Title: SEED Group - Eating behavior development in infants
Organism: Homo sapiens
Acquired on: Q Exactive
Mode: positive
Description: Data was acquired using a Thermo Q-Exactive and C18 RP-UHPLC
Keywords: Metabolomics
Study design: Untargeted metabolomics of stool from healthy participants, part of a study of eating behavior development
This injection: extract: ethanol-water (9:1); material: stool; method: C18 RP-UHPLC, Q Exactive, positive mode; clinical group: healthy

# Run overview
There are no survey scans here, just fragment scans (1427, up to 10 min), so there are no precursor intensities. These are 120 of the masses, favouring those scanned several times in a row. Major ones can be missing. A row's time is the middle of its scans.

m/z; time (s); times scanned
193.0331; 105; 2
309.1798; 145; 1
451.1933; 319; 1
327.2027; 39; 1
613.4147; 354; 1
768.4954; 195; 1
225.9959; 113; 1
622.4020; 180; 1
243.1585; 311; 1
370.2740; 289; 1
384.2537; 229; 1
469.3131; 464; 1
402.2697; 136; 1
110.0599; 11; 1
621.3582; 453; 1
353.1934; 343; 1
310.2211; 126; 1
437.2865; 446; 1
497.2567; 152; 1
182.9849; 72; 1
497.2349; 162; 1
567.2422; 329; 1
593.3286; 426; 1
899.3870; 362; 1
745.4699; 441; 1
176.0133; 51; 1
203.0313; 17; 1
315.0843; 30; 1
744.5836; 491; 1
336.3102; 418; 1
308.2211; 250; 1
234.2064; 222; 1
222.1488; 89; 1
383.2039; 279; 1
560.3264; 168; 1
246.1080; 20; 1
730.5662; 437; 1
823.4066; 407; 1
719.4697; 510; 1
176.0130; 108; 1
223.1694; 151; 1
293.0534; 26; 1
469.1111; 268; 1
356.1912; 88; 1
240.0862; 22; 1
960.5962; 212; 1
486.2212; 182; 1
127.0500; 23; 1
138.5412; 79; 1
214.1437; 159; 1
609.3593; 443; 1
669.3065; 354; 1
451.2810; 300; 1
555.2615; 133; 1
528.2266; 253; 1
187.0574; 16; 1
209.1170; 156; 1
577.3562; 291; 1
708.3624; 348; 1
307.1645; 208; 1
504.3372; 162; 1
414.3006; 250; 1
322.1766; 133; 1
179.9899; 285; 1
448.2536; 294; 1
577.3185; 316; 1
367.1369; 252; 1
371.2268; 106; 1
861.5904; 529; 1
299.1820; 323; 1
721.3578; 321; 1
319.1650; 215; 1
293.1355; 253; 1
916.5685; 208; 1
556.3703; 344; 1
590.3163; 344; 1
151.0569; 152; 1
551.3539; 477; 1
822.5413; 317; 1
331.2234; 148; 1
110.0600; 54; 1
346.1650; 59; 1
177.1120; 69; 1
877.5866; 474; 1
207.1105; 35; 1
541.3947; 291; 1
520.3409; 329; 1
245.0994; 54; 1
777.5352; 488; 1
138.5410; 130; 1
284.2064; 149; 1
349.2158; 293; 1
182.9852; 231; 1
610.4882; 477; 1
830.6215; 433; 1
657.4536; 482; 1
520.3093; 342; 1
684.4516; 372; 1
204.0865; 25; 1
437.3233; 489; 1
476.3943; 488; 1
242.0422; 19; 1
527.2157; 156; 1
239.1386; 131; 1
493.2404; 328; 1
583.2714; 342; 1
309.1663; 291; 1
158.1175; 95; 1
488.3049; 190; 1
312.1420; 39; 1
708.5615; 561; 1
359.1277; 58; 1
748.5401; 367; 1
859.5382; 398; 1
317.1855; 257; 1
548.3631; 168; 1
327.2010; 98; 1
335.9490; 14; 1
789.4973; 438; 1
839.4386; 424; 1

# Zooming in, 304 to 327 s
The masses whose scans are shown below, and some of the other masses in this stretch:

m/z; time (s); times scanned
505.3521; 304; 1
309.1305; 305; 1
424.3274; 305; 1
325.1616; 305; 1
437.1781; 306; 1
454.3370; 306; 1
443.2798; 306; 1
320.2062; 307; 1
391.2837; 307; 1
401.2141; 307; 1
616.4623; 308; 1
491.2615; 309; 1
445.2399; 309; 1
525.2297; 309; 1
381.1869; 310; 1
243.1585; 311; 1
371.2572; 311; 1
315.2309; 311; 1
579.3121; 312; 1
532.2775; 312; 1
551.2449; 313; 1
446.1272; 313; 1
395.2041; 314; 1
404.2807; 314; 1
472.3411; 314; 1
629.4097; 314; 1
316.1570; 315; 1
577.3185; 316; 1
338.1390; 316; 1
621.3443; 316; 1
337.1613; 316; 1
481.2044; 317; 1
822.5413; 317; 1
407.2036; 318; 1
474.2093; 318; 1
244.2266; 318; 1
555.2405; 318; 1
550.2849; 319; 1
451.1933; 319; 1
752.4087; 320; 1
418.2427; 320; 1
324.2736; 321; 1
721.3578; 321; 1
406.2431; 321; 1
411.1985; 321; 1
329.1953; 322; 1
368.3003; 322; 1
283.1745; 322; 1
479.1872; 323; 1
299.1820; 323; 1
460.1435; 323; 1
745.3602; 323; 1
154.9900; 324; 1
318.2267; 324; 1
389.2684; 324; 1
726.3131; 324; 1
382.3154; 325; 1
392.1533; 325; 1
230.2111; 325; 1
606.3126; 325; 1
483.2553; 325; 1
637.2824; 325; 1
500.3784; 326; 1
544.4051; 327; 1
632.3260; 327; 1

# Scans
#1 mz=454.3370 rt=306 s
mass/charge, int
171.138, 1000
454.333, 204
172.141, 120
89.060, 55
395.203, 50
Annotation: [M+NH4]+ of C22H44O8; best candidate, uncertain: CCCCCCCC(=O)OCCOCCOCCOCCOCCOCCOCC. Estimated probability 0.55. Class: Fatty Acyls.
Peak assignments: 454.333: C22H48NO8+ (precursor); 171.138: C10H19O2+; 89.060: C4H9O2+
Ranked candidates for C22H44O8 [M+NH4]+: 0.55 CCCCCCCC(=O)OCCOCCOCCOCCOCCOCCOCC; 0.08 CCCCC(CC)C(=O)OCCOCCOCCOCCOCCOCCOCC; 0.37 not listed

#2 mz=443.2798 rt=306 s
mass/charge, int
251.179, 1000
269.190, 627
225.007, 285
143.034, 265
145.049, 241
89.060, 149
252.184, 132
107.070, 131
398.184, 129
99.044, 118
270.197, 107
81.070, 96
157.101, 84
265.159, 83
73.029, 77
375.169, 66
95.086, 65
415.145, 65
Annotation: The ion is C27H39O5+. Estimated probability 1.00.
Peak assignments: 269.190: C19H25O+; 265.159: C19H21O+; 251.179: C19H23+; 157.101: C12H13+; 145.049: C6H9O4+; 143.034: C6H7O4+; 107.070: C4H11O3+; 99.044: C5H7O2+; 95.086: C7H11+; 81.070: C6H9+; 73.029: C3H5O2+

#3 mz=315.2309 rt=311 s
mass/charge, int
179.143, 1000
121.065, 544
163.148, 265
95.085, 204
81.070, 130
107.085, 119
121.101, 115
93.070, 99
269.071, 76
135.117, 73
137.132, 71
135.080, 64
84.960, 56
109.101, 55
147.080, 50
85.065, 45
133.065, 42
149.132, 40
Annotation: C21H31O2+; most likely C21H30O2 as [M+H]+. No structure assigned. Estimated probability 0.92. Class: Steroids and steroid derivatives.
Peak assignments: 179.143: C12H19O+; 163.148: C12H19+; 149.132: C11H17+; 147.080: C10H11O+; 137.132: C10H17+; 135.117: C10H15+; 135.080: C9H11O+; 133.065: C9H9O+; 121.101: C9H13+; 121.065: C8H9O+; 109.101: C8H13+; 107.085: C8H11+; 95.085: C7H11+; 93.070: C7H9+; 85.065: C5H9O+; 81.070: C6H9+
Ranked candidates for C21H30O2 [M+H]+: 0.11 CCC1(O)CCC2C3CCC4=CC(=O)C=CC4(C)C3CCC21C; 0.06 17beta-Hydroxy-7alpha,17-dimethylandrosta-1,4-dien-3-one, CC1CC2=CC(=O)C=CC2(C)C2CCC3(C)C(CCC3(C)O)C12; 0.83 not listed

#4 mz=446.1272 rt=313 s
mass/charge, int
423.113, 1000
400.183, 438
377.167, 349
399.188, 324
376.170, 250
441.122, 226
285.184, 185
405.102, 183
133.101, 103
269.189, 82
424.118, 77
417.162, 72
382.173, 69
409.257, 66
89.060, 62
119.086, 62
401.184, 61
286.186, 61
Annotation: By mass alone: 119.086 C9H11+, 89.060 C4H9O2+.

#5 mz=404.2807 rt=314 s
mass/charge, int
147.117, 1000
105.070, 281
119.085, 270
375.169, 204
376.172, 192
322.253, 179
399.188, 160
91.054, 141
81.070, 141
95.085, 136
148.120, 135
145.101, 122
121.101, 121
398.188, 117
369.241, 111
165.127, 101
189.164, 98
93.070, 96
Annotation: Tentative composition C24H38NO4+. Estimated probability 0.59.
Peak assignments: 369.241: C24H33O3+ (H2O + NH3 lost); 322.253: C23H32N+; 189.164: C14H21+; 165.127: C11H17O+; 147.117: C11H15+; 145.101: C11H13+; 121.101: C9H13+; 119.085: C9H11+; 105.070: C8H9+; 95.085: C7H11+; 93.070: C7H9+; 91.054: C7H7+; 81.070: C6H9+

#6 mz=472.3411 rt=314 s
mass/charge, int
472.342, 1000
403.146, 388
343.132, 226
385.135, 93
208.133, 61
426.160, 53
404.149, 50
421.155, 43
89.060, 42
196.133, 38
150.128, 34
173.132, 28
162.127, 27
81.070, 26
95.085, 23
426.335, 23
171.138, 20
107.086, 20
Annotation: Tentative composition C29H46NO4+.

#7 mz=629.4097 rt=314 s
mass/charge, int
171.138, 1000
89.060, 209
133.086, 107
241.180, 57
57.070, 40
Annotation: [M+H]+ of C30H60O13; best candidate, uncertain: CCCCCCCC(=O)OCCOCCOCCOCCOCCOCCOCCOCCOCCOCCOCCO. Estimated probability 0.67. Class: Fatty Acyls.
Peak assignments: 241.180: C14H25O3+; 171.138: C10H19O2+; 89.060: C4H9O2+; 57.070: C4H9+
Ranked candidates for C30H60O13 [M+H]+: 0.67 CCCCCCCC(=O)OCCOCCOCCOCCOCCOCCOCCOCCOCCOCCOCCO; 0.07 CCCCC(CC)C(=O)OCCOCCOCCOCCOCCOCCOCCOCCOCCOCCOCCO; 0.26 not listed

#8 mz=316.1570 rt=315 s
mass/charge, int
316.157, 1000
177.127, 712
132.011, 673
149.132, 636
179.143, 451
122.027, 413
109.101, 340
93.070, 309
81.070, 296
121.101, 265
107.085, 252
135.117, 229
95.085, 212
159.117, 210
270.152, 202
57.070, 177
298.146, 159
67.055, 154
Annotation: The ion is C15H26NO4S+. Estimated probability 0.99. Class: Carboxylic acids and derivatives.
Peak assignments: 316.157: C15H26NO4S+ (precursor); 298.146: C15H24NO3S+ (H2O lost); 270.152: C14H24NO2S+ (CH2O2 lost); 179.143: C12H19O+; 177.127: C12H17O+; 159.117: C12H15+; 149.132: C11H17+; 135.117: C10H15+; 132.011: C4H6NO2S+; 122.027: C3H8NO2S+; 121.101: C9H13+; 109.101: C8H13+; 107.085: C8H11+; 95.085: C7H11+; 93.070: C7H9+; 81.070: C6H9+; 67.055: C5H7+; 57.070: C4H9+

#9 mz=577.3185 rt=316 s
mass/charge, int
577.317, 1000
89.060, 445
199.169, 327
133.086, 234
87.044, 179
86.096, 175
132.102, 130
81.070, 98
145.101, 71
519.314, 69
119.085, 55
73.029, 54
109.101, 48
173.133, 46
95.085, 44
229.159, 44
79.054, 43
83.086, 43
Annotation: By mass alone: 173.133 C13H17+, 145.101 C11H13+, 132.102 C6H14NO2+, 119.085 C9H11+, 109.101 C8H13+, 95.085 C7H11+, 89.060 C4H9O2+, 87.044 C4H7O2+, 86.096 C5H12N+, 83.086 C6H11+, 81.070 C6H9+, 79.054 C6H7+, 73.029 C3H5O2+. Often a marker: 89.060 (polyethylene glycol unit), 86.096 (leucine or isoleucine immonium); isomers are possible.

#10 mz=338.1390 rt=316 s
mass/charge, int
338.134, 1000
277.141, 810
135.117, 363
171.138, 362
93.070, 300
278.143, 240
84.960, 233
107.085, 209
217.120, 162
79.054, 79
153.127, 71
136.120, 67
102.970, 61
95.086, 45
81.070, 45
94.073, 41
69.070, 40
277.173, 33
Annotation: By mass alone: 171.138 C10H19O2+, 153.127 C10H17O+, 135.117 C10H15+, 107.085 C8H11+, 95.086 C7H11+, 93.070 C7H9+, 81.070 C6H9+, 79.054 C6H7+.

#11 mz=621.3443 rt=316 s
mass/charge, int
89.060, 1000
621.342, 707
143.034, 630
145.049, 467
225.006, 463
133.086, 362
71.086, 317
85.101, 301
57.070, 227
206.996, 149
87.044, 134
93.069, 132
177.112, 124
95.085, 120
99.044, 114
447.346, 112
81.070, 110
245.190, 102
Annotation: By mass alone: 99.044 C5H7O2+, 95.085 C7H11+, 93.069 C7H9+, 89.060 C4H9O2+, 87.044 C4H7O2+, 85.101 C6H13+, 81.070 C6H9+, 71.086 C5H11+, 57.070 C4H9+. Often a marker: 89.060 (polyethylene glycol unit); isomers are possible.

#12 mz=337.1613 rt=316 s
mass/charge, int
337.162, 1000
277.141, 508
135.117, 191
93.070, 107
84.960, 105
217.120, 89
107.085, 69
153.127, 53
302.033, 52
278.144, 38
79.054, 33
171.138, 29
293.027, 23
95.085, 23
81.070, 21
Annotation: C16H26NaO6+; most likely C16H26O6 as [M+Na]+. No structure assigned. Estimated probability 0.73.
Peak assignments: 337.162: C16H26NaO6+ (precursor); 277.141: C14H22NaO4+ (C2H4O2 lost); 217.120: C12H18NaO2+; 171.138: C10H19O2+; 153.127: C10H17O+; 135.117: C10H15+; 107.085: C8H11+; 95.085: C7H11+; 93.070: C7H9+; 81.070: C6H9+; 79.054: C6H7+
Ranked candidates for C16H26O6 [M+Na]+: 0.24 CC(=O)OCC(C)C1CC(OC(C)=O)C(C)C1COC(C)=O; 0.11 CC(=O)OCC1(C)CCCC(OC(C)=O)C1(C)COC(C)=O; 0.08 CC(=O)OC1CC(C)(C(C)C)CC(OC(C)=O)C1OC(C)=O; 0.08 CC(=O)OCC(OC(C)=O)C(C)(C)C(C=C(C)C)OC(C)=O; 0.49 not listed

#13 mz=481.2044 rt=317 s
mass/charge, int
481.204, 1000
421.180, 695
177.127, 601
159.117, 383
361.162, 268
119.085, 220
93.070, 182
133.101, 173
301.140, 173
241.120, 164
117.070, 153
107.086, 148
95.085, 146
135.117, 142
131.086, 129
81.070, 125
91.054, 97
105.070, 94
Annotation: C22H34NaO10+; most likely C22H34O10 as [M+Na]+. No structure assigned. Estimated probability 0.79.
Peak assignments: 481.204: C22H34NaO10+ (precursor); 361.162: C18H26NaO6+; 301.140: C16H22NaO4+; 241.120: C14H18NaO2+; 177.127: C12H17O+; 159.117: C12H15+; 135.117: C10H15+; 131.086: C10H11+; 119.085: C9H11+; 117.070: C9H9+; 107.086: C8H11+; 105.070: C8H9+; 95.085: C7H11+; 93.070: C7H9+; 91.054: C7H7+; 81.070: C6H9+

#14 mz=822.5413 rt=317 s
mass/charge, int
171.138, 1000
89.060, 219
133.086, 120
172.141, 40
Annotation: Likely CCCCCCCC(=O)OCCOCCOCCOCCOCCOCCOCCOCCOCCOCCOCCOCCOCCOCCOCCO (C38H76O17, [M+NH4]+). Estimated probability 0.73. Class: Fatty Acyls.
Peak assignments: 171.138: C10H19O2+; 89.060: C4H9O2+
Ranked candidates for C38H76O17 [M+NH4]+: 0.73 CCCCCCCC(=O)OCCOCCOCCOCCOCCOCCOCCOCCOCCOCCOCCOCCOCCOCCOCCO; 0.04 CCCCC(CC)C(=O)OCCOCCOCCOCCOCCOCCOCCOCCOCCOCCOCCOCCOCCOCCOCCO; 0.23 not listed

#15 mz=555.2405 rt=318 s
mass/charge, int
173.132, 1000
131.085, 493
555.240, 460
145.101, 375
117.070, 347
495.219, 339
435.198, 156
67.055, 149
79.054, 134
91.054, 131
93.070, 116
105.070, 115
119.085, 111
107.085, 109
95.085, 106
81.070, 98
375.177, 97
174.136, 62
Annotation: C25H40NaO12+; most likely C25H40O12 as [M+Na]+. No structure assigned. This ion alone may not settle the call. Estimated probability 0.73.
Peak assignments: 555.240: C25H40NaO12+ (precursor); 495.219: C23H36NaO10+ (C2H4O2 lost); 435.198: C21H32NaO8+; 375.177: C19H28NaO6+; 173.132: C13H17+; 145.101: C11H13+; 131.085: C10H11+; 119.085: C9H11+; 117.070: C9H9+; 107.085: C8H11+; 105.070: C8H9+; 95.085: C7H11+; 93.070: C7H9+; 91.054: C7H7+; 81.070: C6H9+; 79.054: C6H7+; 67.055: C5H7+

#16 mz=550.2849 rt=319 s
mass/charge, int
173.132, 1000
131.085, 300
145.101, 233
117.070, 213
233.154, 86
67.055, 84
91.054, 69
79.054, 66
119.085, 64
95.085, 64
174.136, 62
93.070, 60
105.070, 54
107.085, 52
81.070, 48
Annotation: Elutes with scan 15, and together they fit one molecule, C25H40O12, as [M+Na]+ there and [M+NH4]+ here. So this ion is probably C25H44NO12+.
Peak assignments: 233.154: C15H21O2+; 173.132: C13H17+; 145.101: C11H13+; 131.085: C10H11+; 119.085: C9H11+; 117.070: C9H9+; 107.085: C8H11+; 105.070: C8H9+; 95.085: C7H11+; 93.070: C7H9+; 91.054: C7H7+; 81.070: C6H9+; 79.054: C6H7+; 67.055: C5H7+

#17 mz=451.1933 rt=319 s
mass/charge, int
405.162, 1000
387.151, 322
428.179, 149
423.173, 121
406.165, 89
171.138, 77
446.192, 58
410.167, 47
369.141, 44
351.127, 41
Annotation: Tentative composition C21H32NaO9+. This ion alone may not settle the call. Much of the strong signal is not assigned to this ion.

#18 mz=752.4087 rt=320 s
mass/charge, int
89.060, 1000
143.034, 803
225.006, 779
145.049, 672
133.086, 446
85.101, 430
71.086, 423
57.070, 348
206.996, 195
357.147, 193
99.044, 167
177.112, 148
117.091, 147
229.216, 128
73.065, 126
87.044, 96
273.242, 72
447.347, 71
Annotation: By mass alone: 143.034 C6H7O4+, 117.091 C6H13O2+, 99.044 C5H7O2+, 89.060 C4H9O2+, 87.044 C4H7O2+, 85.101 C6H13+, 73.065 C4H9O+, 71.086 C5H11+, 57.070 C4H9+. Often a marker: 89.060 (polyethylene glycol unit); isomers are possible.

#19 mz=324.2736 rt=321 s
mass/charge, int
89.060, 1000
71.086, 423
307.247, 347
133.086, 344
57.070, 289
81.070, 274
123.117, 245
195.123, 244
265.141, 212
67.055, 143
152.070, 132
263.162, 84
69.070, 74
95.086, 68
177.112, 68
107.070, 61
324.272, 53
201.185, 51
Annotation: [M+NH4]+ of C16H34O5; best candidate, uncertain: CCCCCCCCOCCOCCOCCOCCO. Estimated probability 0.62. Class: Organooxygen compounds.
Peak assignments: 324.272: C16H38NO5+ (precursor); 307.247: C16H35O5+ (NH3 lost); 195.123: C8H19O5+; 177.112: C8H17O4+; 123.117: C9H15+; 107.070: C4H11O3+; 95.086: C7H11+; 89.060: C4H9O2+; 81.070: C6H9+; 71.086: C5H11+; 69.070: C5H9+; 67.055: C5H7+; 57.070: C4H9+
Ranked candidates for C16H34O5 [M+NH4]+: 0.62 CCCCCCCCOCCOCCOCCOCCO; 0.38 not listed

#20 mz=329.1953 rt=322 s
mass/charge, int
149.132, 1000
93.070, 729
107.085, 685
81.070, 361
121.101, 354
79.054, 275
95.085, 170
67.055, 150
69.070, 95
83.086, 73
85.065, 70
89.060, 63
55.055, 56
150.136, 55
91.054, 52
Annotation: C17H29O6+; most likely C17H28O6 as [M+H]+. No structure assigned. Estimated probability 0.86. Class: Carboxylic acids and derivatives.
Peak assignments: 149.132: C11H17+; 121.101: C9H13+; 107.085: C8H11+; 95.085: C7H11+; 93.070: C7H9+; 91.054: C7H7+; 89.060: C4H9O2+; 85.065: C5H9O+; 83.086: C6H11+; 81.070: C6H9+; 79.054: C6H7+; 69.070: C5H9+; 67.055: C5H7+; 55.055: C4H7+

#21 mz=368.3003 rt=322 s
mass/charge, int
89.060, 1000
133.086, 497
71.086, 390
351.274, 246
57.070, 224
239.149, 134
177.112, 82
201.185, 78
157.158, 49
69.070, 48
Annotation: C18H42NO6+; most likely C18H38O6 as [M+NH4]+. No structure assigned. Estimated probability 1.00. Class: Organooxygen compounds.
Peak assignments: 351.274: C18H39O6+ (NH3 lost); 239.149: C10H23O6+; 201.185: C12H25O2+; 177.112: C8H17O4+; 157.158: C10H21O+; 89.060: C4H9O2+; 71.086: C5H11+; 69.070: C5H9+; 57.070: C4H9+
Ranked candidates for C18H38O6 [M+NH4]+: 0.29 3,6,9,12,15-Pentaoxatricosan-1-ol, CCCCCCCCOCCOCCOCCOCCOCCO; 0.11 CCC(C)CCCCOCCOCCOCCOCCOCCO; 0.60 not listed

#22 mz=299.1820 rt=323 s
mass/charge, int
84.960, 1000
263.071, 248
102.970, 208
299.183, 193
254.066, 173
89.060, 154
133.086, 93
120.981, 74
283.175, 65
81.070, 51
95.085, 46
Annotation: By mass alone: 89.060 C4H9O2+, 81.070 C6H9+. Often a marker: 89.060 (polyethylene glycol unit); isomers are possible.

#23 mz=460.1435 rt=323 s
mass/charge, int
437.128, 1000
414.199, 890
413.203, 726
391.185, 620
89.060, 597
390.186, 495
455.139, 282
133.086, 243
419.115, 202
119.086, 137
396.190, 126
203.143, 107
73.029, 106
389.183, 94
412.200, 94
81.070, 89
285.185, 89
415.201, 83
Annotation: By mass alone: 119.086 C9H11+, 89.060 C4H9O2+, 81.070 C6H9+, 73.029 C3H5O2+. Often a marker: 89.060 (polyethylene glycol unit); isomers are possible.

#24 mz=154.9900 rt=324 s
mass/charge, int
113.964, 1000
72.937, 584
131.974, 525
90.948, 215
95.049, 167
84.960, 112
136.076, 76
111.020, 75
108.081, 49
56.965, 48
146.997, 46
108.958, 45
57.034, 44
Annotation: Reads as inorganic or metal-containing ion. Estimated probability 0.80.

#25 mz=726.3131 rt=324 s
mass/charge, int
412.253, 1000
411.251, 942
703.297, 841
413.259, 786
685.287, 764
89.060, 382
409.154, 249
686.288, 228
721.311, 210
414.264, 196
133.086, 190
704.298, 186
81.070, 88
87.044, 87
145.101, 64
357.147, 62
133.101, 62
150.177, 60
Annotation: By mass alone: 145.101 C11H13+, 89.060 C4H9O2+, 87.044 C4H7O2+, 81.070 C6H9+. Often a marker: 89.060 (polyethylene glycol unit); isomers are possible.

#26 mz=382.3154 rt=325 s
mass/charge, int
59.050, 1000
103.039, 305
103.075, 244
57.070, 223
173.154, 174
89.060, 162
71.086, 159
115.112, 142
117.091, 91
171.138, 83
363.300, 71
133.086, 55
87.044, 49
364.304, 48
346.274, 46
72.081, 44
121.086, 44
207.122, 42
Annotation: Tentative composition C19H44NO6+. Estimated probability 0.57.
Peak assignments: 207.122: C9H19O5+; 173.154: C10H21O2+; 171.138: C10H19O2+; 121.086: C5H13O3+; 117.091: C6H13O2+; 115.112: C7H15O+; 103.075: C5H11O2+; 103.039: C4H7O3+; 89.060: C4H9O2+; 87.044: C4H7O2+; 72.081: C4H10N+; 71.086: C5H11+; 59.050: C3H7O+; 57.070: C4H9+

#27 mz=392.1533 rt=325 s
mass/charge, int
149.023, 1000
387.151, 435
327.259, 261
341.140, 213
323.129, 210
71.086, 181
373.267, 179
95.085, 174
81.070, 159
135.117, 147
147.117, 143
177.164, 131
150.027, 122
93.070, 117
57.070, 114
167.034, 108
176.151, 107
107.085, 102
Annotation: By mass alone: 147.117 C11H15+, 135.117 C10H15+, 107.085 C8H11+, 95.085 C7H11+, 93.070 C7H9+, 81.070 C6H9+, 71.086 C5H11+, 57.070 C4H9+.

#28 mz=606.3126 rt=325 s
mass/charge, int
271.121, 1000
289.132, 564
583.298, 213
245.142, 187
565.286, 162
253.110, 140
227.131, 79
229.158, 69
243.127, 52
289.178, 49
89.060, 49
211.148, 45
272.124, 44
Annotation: Tentative composition C28H48NO13+. This scan alone may not settle the call. Estimated probability 0.89.
Peak assignments: 565.286: C26H45O13+ (C2H3N lost); 289.132: C16H19NO4+•; 271.121: C16H17NO3+•; 253.110: C16H15NO2+•; 245.142: C15H19NO2+•; 229.158: C16H21O+; 211.148: C16H19+; 89.060: C4H9O2+

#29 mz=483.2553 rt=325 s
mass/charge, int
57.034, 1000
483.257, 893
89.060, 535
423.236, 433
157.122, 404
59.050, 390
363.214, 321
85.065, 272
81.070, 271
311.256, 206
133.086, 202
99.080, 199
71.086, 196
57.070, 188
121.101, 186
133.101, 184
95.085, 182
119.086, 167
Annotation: Tentative composition C23H40NaO9+. This spectrum alone may not be enough to confirm it. Estimated probability 0.53.
Peak assignments: 483.257: C23H40NaO9+ (precursor); 423.236: C21H36NaO7+ (C2H4O2 lost); 363.214: C19H32NaO5+; 311.256: C17H36NaO3+; 157.122: C9H17O2+; 121.101: C9H13+; 119.086: C9H11+; 99.080: C6H11O+; 95.085: C7H11+; 89.060: C4H9O2+; 85.065: C5H9O+; 81.070: C6H9+; 71.086: C5H11+; 59.050: C3H7O+; 57.070: C4H9+; 57.034: C3H5O+

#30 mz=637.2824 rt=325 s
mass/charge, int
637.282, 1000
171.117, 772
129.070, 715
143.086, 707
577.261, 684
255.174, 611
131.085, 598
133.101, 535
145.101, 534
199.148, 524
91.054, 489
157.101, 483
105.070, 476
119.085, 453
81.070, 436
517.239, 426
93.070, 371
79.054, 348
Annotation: Tentative composition C30H46NaO13+. Estimated probability 0.56.
Peak assignments: 637.282: C30H46NaO13+ (precursor); 577.261: C28H42NaO11+ (C2H4O2 lost); 517.239: C26H38NaO9+; 255.174: C18H23O+; 199.148: C15H19+; 171.117: C13H15+; 157.101: C12H13+; 145.101: C11H13+; 143.086: C11H11+; 131.085: C10H11+; 129.070: C10H9+; 119.085: C9H11+; 105.070: C8H9+; 93.070: C7H9+; 91.054: C7H7+; 81.070: C6H9+; 79.054: C6H7+

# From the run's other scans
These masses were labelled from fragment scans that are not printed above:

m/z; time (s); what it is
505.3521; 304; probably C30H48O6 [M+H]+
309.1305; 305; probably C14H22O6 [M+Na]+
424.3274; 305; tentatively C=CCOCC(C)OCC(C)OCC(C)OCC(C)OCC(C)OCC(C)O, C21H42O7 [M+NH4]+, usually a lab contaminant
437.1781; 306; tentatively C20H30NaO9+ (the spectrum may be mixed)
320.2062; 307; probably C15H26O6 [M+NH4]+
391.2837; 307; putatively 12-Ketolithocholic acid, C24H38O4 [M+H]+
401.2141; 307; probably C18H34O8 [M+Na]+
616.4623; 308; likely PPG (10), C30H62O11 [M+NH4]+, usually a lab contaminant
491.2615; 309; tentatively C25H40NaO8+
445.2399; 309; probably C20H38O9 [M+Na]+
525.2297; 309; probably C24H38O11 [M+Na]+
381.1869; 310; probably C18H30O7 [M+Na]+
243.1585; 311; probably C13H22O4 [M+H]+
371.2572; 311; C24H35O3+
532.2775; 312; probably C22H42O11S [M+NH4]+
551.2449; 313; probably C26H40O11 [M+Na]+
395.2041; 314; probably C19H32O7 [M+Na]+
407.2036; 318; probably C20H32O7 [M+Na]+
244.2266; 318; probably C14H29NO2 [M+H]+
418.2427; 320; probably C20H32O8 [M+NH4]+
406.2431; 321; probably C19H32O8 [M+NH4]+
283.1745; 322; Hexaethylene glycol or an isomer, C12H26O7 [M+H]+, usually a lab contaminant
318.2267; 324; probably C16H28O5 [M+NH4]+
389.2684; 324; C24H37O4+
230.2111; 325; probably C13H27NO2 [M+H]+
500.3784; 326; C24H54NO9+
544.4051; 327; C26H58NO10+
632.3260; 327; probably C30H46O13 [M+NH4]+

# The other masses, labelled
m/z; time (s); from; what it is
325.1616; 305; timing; probably [M+Na]+ of the molecule that gives 320.2062 (C15H26O6)
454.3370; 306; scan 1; tentatively CCCCCCCC(=O)OCCOCCOCCOCCOCCOCCOCC, C22H44O8 [M+NH4]+, usually a lab contaminant
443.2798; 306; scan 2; C27H39O5+
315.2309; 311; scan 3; probably C21H30O2 [M+H]+
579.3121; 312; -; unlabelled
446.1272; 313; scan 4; unlabelled
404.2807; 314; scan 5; tentatively C24H38NO4+
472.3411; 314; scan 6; tentatively C29H46NO4+
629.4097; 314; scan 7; tentatively CCCCCCCC(=O)OCCOCCOCCOCCOCCOCCOCCOCCOCCOCCOCCO, C30H60O13 [M+H]+, usually a lab contaminant
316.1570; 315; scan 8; C15H26NO4S+
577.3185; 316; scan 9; unlabelled
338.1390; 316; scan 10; unlabelled
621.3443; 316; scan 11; unlabelled
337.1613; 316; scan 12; probably C16H26O6 [M+Na]+
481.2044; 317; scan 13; probably C22H34O10 [M+Na]+
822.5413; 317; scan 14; likely CCCCCCCC(=O)OCCOCCOCCOCCOCCOCCOCCOCCOCCOCCOCCOCCOCCOCCOCCO, C38H76O17 [M+NH4]+, usually a lab contaminant
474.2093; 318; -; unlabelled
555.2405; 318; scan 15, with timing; probably [M+Na]+ of the molecule that gives 550.2849 (C25H40O12)
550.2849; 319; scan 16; probably C25H40O12 [M+NH4]+
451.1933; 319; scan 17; tentatively C21H32NaO9+ (the spectrum may be mixed)
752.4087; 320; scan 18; unlabelled
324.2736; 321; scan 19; tentatively CCCCCCCCOCCOCCOCCOCCO, C16H34O5 [M+NH4]+, usually a lab contaminant
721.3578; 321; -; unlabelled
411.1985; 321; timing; probably [M+Na]+ of the molecule that gives 406.2431 (C19H32O8)
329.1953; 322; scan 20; probably C17H28O6 [M+H]+
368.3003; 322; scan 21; probably C18H38O6 [M+NH4]+
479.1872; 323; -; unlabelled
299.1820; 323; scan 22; unlabelled
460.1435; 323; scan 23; unlabelled
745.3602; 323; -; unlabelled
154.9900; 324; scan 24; probably an inorganic or metal-containing ion
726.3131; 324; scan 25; unlabelled
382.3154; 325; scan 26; tentatively C19H44NO6+
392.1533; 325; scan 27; unlabelled
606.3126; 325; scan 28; tentatively C28H48NO13+
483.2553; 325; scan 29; tentatively C23H40NaO9+
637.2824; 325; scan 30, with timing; probably [M+Na]+ of the molecule that gives 632.3260 (C30H46O13)

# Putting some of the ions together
- At 307 s, 2 masses probably come from one molecule, C15H26O6: 320.2062 [M+NH4]+ and 325.1616 [M+Na]+.
- At 319 s, 2 masses probably come from one molecule, C25H40O12: 550.2849 [M+NH4]+ and 555.2405 [M+Na]+.
- At 321 s, 2 masses probably come from one molecule, C19H32O8: 406.2431 [M+NH4]+ and 411.1985 [M+Na]+.
- At 327 s, 2 masses probably come from one molecule, C30H46O13: 632.3260 [M+NH4]+ and 637.2824 [M+Na]+.